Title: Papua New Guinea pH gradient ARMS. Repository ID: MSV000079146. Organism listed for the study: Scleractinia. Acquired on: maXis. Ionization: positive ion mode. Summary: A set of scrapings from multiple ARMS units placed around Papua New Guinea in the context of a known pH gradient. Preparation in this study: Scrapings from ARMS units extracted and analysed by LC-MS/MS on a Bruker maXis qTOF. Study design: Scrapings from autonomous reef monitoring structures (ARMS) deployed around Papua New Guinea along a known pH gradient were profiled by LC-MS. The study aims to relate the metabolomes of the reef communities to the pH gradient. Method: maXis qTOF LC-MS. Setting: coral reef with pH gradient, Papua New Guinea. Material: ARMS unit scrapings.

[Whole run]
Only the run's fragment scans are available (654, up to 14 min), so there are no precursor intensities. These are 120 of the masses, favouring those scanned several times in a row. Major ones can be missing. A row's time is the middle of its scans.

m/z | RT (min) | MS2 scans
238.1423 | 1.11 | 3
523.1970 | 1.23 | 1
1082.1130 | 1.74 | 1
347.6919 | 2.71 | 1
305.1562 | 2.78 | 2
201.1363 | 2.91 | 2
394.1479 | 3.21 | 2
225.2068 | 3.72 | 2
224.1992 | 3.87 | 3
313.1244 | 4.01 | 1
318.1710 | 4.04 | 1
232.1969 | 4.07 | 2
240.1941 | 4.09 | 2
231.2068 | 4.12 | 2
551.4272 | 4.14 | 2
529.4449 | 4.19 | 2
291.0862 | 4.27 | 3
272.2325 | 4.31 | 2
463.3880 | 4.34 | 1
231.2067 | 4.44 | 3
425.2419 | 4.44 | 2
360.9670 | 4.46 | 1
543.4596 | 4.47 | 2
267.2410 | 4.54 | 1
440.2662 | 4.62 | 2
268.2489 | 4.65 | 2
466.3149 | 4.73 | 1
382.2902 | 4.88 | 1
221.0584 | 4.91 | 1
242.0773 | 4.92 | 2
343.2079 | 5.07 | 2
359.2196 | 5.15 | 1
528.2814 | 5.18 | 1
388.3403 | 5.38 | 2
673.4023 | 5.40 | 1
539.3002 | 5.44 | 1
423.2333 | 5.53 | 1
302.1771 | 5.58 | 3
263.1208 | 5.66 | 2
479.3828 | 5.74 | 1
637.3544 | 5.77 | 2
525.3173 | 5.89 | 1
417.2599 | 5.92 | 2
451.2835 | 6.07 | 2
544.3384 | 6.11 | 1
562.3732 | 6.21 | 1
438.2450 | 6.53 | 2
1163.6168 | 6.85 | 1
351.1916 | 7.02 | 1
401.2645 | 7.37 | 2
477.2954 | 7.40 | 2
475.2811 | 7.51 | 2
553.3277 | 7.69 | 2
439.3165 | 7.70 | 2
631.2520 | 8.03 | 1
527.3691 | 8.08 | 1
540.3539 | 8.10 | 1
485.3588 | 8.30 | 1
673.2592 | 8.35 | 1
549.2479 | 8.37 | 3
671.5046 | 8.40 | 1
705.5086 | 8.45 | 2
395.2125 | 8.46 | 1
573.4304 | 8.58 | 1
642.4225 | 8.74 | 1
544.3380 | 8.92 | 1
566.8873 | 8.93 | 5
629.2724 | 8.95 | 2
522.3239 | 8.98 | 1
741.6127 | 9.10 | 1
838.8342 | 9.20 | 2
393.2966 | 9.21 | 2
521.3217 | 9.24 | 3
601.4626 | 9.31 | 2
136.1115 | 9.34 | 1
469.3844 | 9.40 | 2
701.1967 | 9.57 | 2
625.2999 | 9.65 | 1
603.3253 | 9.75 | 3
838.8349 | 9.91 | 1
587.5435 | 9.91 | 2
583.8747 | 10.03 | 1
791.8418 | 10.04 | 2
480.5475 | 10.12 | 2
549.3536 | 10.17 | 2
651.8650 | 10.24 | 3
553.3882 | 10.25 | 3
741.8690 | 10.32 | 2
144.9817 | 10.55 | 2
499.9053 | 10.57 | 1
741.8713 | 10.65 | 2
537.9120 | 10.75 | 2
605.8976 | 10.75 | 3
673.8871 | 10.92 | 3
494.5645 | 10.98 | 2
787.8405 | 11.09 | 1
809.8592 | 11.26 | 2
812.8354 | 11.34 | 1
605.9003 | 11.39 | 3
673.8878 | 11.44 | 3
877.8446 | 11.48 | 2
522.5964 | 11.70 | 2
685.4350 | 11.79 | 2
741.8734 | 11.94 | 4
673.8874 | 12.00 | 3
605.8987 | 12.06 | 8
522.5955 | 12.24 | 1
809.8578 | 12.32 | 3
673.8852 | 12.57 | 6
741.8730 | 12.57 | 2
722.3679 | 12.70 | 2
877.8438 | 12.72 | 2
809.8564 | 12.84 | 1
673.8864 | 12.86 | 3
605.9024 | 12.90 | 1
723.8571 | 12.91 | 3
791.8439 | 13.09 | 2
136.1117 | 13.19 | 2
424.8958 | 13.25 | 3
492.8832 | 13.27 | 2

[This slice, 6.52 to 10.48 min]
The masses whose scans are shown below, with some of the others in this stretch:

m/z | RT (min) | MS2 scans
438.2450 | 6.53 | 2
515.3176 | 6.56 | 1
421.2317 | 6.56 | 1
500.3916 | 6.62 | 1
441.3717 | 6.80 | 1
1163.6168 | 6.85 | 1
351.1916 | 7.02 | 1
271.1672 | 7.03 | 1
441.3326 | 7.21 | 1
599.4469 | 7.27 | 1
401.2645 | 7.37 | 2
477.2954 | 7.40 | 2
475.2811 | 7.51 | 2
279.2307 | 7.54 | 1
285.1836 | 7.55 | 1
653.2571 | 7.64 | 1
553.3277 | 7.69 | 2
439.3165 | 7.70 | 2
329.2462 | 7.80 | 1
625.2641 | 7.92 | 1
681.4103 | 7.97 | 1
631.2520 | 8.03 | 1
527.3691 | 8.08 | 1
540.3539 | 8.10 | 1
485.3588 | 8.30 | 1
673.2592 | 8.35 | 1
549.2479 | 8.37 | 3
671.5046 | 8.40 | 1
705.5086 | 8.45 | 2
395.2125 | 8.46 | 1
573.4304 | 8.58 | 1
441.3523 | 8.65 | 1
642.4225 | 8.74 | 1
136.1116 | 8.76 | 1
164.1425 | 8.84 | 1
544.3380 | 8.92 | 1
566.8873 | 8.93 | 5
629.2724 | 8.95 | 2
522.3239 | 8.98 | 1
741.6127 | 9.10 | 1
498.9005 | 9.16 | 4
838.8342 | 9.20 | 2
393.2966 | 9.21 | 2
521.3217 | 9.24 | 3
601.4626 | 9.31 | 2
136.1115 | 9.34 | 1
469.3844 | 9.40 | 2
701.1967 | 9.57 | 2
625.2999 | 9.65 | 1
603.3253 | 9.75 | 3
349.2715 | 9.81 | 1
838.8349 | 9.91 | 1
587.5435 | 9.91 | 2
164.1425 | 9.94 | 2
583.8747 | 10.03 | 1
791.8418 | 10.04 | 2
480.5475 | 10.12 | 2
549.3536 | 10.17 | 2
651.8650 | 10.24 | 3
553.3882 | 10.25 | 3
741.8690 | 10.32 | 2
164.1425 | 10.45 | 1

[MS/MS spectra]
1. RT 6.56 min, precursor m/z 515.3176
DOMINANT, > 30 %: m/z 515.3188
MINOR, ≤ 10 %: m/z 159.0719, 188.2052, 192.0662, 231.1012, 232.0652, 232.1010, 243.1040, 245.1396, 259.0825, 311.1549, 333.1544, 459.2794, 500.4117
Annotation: Best ion formula, uncertain: C25H48NaO9+. This ion alone may not settle the call.

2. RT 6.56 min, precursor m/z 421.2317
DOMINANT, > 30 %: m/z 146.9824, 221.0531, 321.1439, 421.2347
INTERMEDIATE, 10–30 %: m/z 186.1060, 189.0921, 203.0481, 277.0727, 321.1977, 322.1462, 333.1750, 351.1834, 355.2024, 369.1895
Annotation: Tentatively Tri(butoxyethyl)phosphate, CCCCOCCOP(=O)(OCCOCCCC)OCCOCCCC (C18H39O7P, [M+Na]+).

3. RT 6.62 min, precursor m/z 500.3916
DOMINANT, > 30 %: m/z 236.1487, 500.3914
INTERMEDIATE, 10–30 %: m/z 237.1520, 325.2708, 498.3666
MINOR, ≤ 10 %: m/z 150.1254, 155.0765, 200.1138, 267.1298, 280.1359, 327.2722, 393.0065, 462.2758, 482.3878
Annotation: Best ion formula, uncertain: C28H54NO6+. (p = 0.56).
Peaks:
500.3914 C28H54NO6+ precursor
482.3878 C28H52NO5+ (loss of H2O)
325.2708 C20H37O3+
236.1487 C10H22NO5+
150.1254 C10H16N+

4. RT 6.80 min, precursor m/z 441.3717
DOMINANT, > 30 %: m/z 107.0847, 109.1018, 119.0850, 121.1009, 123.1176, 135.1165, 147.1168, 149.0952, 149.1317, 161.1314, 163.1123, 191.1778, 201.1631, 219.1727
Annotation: Ion formula C30H49O2+; adduct and structure open. (p = 0.99).
Peaks:
219.1727 C15H23O+
201.1631 C15H21+
191.1778 C14H23+
163.1123 C11H15O+
161.1314 C12H17+
149.1317 C11H17+
149.0952 C10H13O+
147.1168 C11H15+
135.1165 C10H15+
123.1176 C9H15+
121.1009 C9H13+
119.0850 C9H11+
109.1018 C8H13+
107.0847 C8H11+

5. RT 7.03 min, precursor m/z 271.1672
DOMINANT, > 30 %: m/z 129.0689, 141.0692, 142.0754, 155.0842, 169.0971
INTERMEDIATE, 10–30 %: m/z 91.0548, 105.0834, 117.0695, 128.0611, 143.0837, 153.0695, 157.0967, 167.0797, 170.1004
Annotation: Best ion formula, uncertain: C18H23O2+. This scan alone may not settle the call. Some main peaks are unassigned, so the spectrum may be mixed.

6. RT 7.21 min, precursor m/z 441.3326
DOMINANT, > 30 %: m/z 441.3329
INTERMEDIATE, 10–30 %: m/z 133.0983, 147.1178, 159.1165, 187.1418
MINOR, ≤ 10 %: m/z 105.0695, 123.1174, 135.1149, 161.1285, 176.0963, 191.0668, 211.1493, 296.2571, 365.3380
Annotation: Best ion formula, uncertain: C27H46NaO3+. This ion alone may not settle the call.

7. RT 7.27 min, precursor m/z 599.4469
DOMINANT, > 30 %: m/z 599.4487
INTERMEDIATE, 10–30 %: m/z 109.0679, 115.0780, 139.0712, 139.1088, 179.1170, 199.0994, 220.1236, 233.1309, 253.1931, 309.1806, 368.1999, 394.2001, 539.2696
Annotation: Best ion formula, uncertain: C32H64NaO8+. This ion alone may not settle the call.

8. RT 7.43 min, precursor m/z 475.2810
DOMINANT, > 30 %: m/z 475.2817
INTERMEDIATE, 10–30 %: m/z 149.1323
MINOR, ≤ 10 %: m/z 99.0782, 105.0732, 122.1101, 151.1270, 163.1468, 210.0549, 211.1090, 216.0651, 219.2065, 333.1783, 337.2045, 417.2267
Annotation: Best ion formula, uncertain: C29H40NaO4+. This ion alone may not settle the call.

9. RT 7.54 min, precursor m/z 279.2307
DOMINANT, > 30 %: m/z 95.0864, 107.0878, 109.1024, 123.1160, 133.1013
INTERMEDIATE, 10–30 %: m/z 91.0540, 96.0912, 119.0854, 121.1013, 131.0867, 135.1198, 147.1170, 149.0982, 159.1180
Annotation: Best ion formula, uncertain: C18H31O2+. This scan alone may not settle the call. (p = 0.84).
Peaks:
147.1170 C11H15+
133.1013 C10H13+
131.0867 C10H11+
123.1160 C9H15+
121.1013 C9H13+
119.0854 C9H11+
109.1024 C8H13+
95.0864 C7H11+
91.0540 C7H7+

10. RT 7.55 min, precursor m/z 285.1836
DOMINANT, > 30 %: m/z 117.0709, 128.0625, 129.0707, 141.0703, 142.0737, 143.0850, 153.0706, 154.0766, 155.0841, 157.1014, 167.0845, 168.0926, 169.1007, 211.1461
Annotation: Best ion formula, uncertain: C19H25O2+. (p = 0.82).
Peaks:
211.1461 C16H19+ (loss of C3H6O2)
169.1007 C13H13+
167.0845 C13H11+
157.1014 C12H13+
155.0841 C12H11+
153.0706 C12H9+
143.0850 C11H11+
141.0703 C11H9+
129.0707 C10H9+
117.0709 C9H9+

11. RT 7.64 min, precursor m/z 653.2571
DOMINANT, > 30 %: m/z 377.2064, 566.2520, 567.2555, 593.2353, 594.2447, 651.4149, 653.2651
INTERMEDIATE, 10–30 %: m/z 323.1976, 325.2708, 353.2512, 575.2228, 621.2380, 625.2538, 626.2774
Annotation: Best ion formula, uncertain: C33H42NaO12+. (p = 0.52).
Peaks:
625.2538 C32H42NaO11+ (loss of CO)
567.2555 C30H40NaO9+ (loss of C3H2O3)

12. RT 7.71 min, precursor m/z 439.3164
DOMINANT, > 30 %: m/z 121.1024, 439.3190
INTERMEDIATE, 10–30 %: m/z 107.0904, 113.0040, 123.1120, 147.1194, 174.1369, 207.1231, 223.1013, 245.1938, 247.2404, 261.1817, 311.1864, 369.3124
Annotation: Best ion formula, uncertain: C27H44NaO3+.

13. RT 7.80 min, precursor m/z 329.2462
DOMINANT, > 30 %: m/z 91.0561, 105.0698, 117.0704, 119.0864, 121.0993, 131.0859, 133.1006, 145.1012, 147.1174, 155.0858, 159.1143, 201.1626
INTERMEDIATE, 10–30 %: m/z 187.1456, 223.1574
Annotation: Best ion formula, uncertain: C22H33O2+. (p = 0.85).
Peaks:
201.1626 C15H21+
187.1456 C14H19+
155.0858 C12H11+
147.1174 C11H15+
145.1012 C11H13+
133.1006 C10H13+
131.0859 C10H11+
121.0993 C9H13+
119.0864 C9H11+
117.0704 C9H9+
105.0698 C8H9+

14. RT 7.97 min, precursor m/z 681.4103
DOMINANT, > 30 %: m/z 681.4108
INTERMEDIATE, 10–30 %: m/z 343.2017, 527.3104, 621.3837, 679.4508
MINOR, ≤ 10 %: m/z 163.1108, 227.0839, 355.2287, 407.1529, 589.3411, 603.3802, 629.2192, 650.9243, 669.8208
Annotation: Best ion formula, uncertain: C42H58NaO6+. This ion alone may not settle the call.

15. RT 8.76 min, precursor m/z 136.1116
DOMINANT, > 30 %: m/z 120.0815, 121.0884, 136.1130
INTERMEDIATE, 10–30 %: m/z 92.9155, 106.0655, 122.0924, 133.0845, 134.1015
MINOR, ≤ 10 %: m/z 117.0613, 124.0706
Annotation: Ion formula C9H14N+; adduct and structure open. (p = 1.00). Likely class: Pyridines and derivatives.
Peaks:
136.1130 C9H14N+ precursor
120.0815 C8H10N+ (loss of CH4)
106.0655 C7H8N+ (loss of C2H6)

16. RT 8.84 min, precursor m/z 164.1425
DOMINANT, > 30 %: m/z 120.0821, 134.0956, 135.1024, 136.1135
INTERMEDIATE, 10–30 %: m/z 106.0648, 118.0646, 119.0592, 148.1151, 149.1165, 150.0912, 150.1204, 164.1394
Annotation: Ion C11H18N+, likely [M+H]+ of C11H17N; structure open. (p = 0.87).
Peaks:
136.1135 C9H14N+ (loss of C2H4)
134.0956 C9H12N+ (loss of C2H6)
120.0821 C8H10N+ (loss of C3H8)
106.0648 C7H8N+ (loss of C4H10)

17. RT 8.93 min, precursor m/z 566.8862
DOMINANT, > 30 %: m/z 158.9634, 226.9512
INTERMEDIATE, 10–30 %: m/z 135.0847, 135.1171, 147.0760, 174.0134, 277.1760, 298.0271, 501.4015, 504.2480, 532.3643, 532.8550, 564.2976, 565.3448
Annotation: Reads as salt cluster ion. This scan alone may not settle the call. (p = 0.79)

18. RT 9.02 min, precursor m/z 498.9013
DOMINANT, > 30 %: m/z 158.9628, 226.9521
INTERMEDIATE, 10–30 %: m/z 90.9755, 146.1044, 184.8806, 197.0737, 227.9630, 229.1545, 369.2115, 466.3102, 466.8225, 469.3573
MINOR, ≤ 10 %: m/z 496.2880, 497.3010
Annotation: Reads as salt cluster ion. This scan alone may not settle the call. (p = 0.76)

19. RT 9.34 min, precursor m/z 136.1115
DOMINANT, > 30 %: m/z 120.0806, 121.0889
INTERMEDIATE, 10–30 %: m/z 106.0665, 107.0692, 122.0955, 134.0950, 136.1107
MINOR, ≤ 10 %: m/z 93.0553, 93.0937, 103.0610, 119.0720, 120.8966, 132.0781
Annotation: Ion formula C9H14N+; adduct and structure open. (p = 0.92).
Peaks:
136.1107 C9H14N+ precursor
122.0955 C8H12N+ (loss of CH2)
120.0806 C8H10N+ (loss of CH4)
106.0665 C7H8N+ (loss of C2H6)

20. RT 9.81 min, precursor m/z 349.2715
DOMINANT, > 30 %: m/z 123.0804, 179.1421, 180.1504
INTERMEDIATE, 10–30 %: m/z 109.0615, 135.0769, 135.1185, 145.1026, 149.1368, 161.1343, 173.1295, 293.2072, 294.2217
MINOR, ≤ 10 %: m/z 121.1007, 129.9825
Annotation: Best ion formula, uncertain: C22H37O3+. This scan alone may not settle the call. (p = 0.72).
Structure candidates for C22H36O3 [M+H]+, most likely first:
12,15-Epoxy-13,14-dimethyleicosa-10,12,14-trienoic acid, CCCCCc1oc(C=CCCCCCCCCC(=O)O)c(C)c1C, p=0.05
CCCC=Cc1oc(CCCCCCCCCCC(=O)O)c(C)c1C, p=0.04
something else, p=0.91
Peaks:
293.2072 C18H29O3+ (loss of C4H8)
179.1421 C12H19O+
145.1026 C11H13+
123.0804 C8H11O+
121.1007 C9H13+

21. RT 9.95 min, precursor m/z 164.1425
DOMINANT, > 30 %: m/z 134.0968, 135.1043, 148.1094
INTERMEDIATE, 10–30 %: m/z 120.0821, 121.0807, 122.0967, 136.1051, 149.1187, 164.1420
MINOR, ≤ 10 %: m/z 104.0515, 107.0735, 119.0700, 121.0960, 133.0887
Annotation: Ion C11H18N+, likely [M+H]+ of C11H17N; structure open. (p = 0.92).
Peaks:
164.1420 C11H18N+ precursor
134.0968 C9H12N+ (loss of C2H6)
122.0967 C8H12N+ (loss of C3H6)
120.0821 C8H10N+ (loss of C3H8)

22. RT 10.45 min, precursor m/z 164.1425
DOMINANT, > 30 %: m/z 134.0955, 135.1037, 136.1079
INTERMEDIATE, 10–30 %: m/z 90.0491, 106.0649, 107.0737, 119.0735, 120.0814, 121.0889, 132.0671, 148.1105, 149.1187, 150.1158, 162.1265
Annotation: Ion C11H18N+, likely [M+H]+ of C11H17N; structure open. (p = 0.97). Likely class: Pyridines and derivatives.
Peaks:
148.1105 C10H14N+ (loss of CH4)
134.0955 C9H12N+ (loss of C2H6)
120.0814 C8H10N+ (loss of C3H8)
106.0649 C7H8N+ (loss of C4H10)

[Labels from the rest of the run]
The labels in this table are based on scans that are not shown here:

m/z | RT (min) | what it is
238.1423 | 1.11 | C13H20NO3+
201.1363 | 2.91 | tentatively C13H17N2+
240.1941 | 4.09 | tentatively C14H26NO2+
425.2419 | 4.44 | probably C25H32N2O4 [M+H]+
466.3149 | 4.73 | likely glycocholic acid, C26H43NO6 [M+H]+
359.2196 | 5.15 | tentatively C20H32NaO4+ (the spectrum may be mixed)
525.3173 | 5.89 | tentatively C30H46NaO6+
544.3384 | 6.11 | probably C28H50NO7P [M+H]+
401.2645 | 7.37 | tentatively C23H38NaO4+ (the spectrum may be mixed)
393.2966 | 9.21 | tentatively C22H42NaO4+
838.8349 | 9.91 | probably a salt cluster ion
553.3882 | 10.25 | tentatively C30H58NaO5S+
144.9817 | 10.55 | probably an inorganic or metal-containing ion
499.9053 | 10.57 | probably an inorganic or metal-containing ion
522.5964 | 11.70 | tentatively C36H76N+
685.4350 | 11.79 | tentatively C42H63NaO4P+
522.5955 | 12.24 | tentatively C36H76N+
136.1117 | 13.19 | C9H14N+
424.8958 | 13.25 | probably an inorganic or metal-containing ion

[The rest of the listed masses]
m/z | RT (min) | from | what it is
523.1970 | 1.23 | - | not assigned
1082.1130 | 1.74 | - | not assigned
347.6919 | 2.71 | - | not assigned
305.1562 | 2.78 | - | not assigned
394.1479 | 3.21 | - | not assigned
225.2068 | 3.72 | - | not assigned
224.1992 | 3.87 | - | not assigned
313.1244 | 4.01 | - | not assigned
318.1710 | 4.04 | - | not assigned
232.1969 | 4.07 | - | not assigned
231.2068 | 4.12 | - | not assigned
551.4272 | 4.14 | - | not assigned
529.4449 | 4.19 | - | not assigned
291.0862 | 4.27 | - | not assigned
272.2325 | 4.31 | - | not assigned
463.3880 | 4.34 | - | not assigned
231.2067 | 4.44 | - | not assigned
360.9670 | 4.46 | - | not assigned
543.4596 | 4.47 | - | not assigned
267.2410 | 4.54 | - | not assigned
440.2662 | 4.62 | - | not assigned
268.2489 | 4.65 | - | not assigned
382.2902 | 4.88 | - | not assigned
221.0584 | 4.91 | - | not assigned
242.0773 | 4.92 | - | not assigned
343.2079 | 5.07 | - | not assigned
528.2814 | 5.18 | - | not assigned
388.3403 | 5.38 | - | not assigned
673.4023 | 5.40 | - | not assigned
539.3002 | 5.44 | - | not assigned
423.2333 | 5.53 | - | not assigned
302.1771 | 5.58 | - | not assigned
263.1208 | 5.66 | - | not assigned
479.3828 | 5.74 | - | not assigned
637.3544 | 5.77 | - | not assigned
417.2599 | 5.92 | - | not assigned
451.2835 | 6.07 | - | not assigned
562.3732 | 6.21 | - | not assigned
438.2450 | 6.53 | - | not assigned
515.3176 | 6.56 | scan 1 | tentatively C25H48NaO9+
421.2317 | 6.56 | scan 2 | tentatively Tri(butoxyethyl)phosphate, C18H39O7P [M+Na]+, usually a lab contaminant
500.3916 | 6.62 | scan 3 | tentatively C28H54NO6+
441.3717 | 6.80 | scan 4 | C30H49O2+
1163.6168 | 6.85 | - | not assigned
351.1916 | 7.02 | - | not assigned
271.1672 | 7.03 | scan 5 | tentatively C18H23O2+ (the spectrum may be mixed)
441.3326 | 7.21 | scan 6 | tentatively C27H46NaO3+
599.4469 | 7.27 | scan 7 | tentatively C32H64NaO8+
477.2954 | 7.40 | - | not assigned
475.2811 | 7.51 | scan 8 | tentatively C29H40NaO4+
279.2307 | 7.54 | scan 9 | tentatively C18H31O2+
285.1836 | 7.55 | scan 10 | tentatively C19H25O2+
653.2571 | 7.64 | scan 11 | tentatively C33H42NaO12+
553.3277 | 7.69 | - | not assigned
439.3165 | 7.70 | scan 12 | tentatively C27H44NaO3+
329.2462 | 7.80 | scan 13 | tentatively C22H33O2+
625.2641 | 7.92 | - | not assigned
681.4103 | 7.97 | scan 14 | tentatively C42H58NaO6+
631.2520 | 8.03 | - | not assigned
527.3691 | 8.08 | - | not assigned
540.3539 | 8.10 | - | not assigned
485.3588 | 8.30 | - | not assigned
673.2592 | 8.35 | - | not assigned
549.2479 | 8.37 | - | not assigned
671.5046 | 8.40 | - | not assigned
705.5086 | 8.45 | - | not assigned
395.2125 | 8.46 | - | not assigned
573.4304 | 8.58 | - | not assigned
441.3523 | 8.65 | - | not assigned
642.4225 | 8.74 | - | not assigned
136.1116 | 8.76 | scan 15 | C9H14N+
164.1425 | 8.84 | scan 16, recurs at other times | probably C11H17N [M+H]+ (perhaps background, or a peak's tail)
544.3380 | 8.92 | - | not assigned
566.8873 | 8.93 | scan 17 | probably a salt cluster ion
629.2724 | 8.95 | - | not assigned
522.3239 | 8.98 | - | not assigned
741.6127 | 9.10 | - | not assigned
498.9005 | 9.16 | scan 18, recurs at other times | probably a salt cluster ion (perhaps background, or a peak's tail)
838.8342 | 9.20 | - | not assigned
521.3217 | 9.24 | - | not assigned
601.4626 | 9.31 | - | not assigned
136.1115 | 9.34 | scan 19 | C9H14N+
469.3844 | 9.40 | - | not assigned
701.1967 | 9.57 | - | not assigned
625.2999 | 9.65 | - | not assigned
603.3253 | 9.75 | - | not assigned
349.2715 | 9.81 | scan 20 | tentatively C22H37O3+
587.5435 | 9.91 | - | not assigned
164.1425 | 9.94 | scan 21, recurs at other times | probably C11H17N [M+H]+ (perhaps background, or a peak's tail)
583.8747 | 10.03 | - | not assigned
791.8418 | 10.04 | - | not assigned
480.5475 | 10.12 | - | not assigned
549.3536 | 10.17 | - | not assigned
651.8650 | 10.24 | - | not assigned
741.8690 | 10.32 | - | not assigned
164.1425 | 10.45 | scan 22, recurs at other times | probably C11H17N [M+H]+ (perhaps background, or a peak's tail)
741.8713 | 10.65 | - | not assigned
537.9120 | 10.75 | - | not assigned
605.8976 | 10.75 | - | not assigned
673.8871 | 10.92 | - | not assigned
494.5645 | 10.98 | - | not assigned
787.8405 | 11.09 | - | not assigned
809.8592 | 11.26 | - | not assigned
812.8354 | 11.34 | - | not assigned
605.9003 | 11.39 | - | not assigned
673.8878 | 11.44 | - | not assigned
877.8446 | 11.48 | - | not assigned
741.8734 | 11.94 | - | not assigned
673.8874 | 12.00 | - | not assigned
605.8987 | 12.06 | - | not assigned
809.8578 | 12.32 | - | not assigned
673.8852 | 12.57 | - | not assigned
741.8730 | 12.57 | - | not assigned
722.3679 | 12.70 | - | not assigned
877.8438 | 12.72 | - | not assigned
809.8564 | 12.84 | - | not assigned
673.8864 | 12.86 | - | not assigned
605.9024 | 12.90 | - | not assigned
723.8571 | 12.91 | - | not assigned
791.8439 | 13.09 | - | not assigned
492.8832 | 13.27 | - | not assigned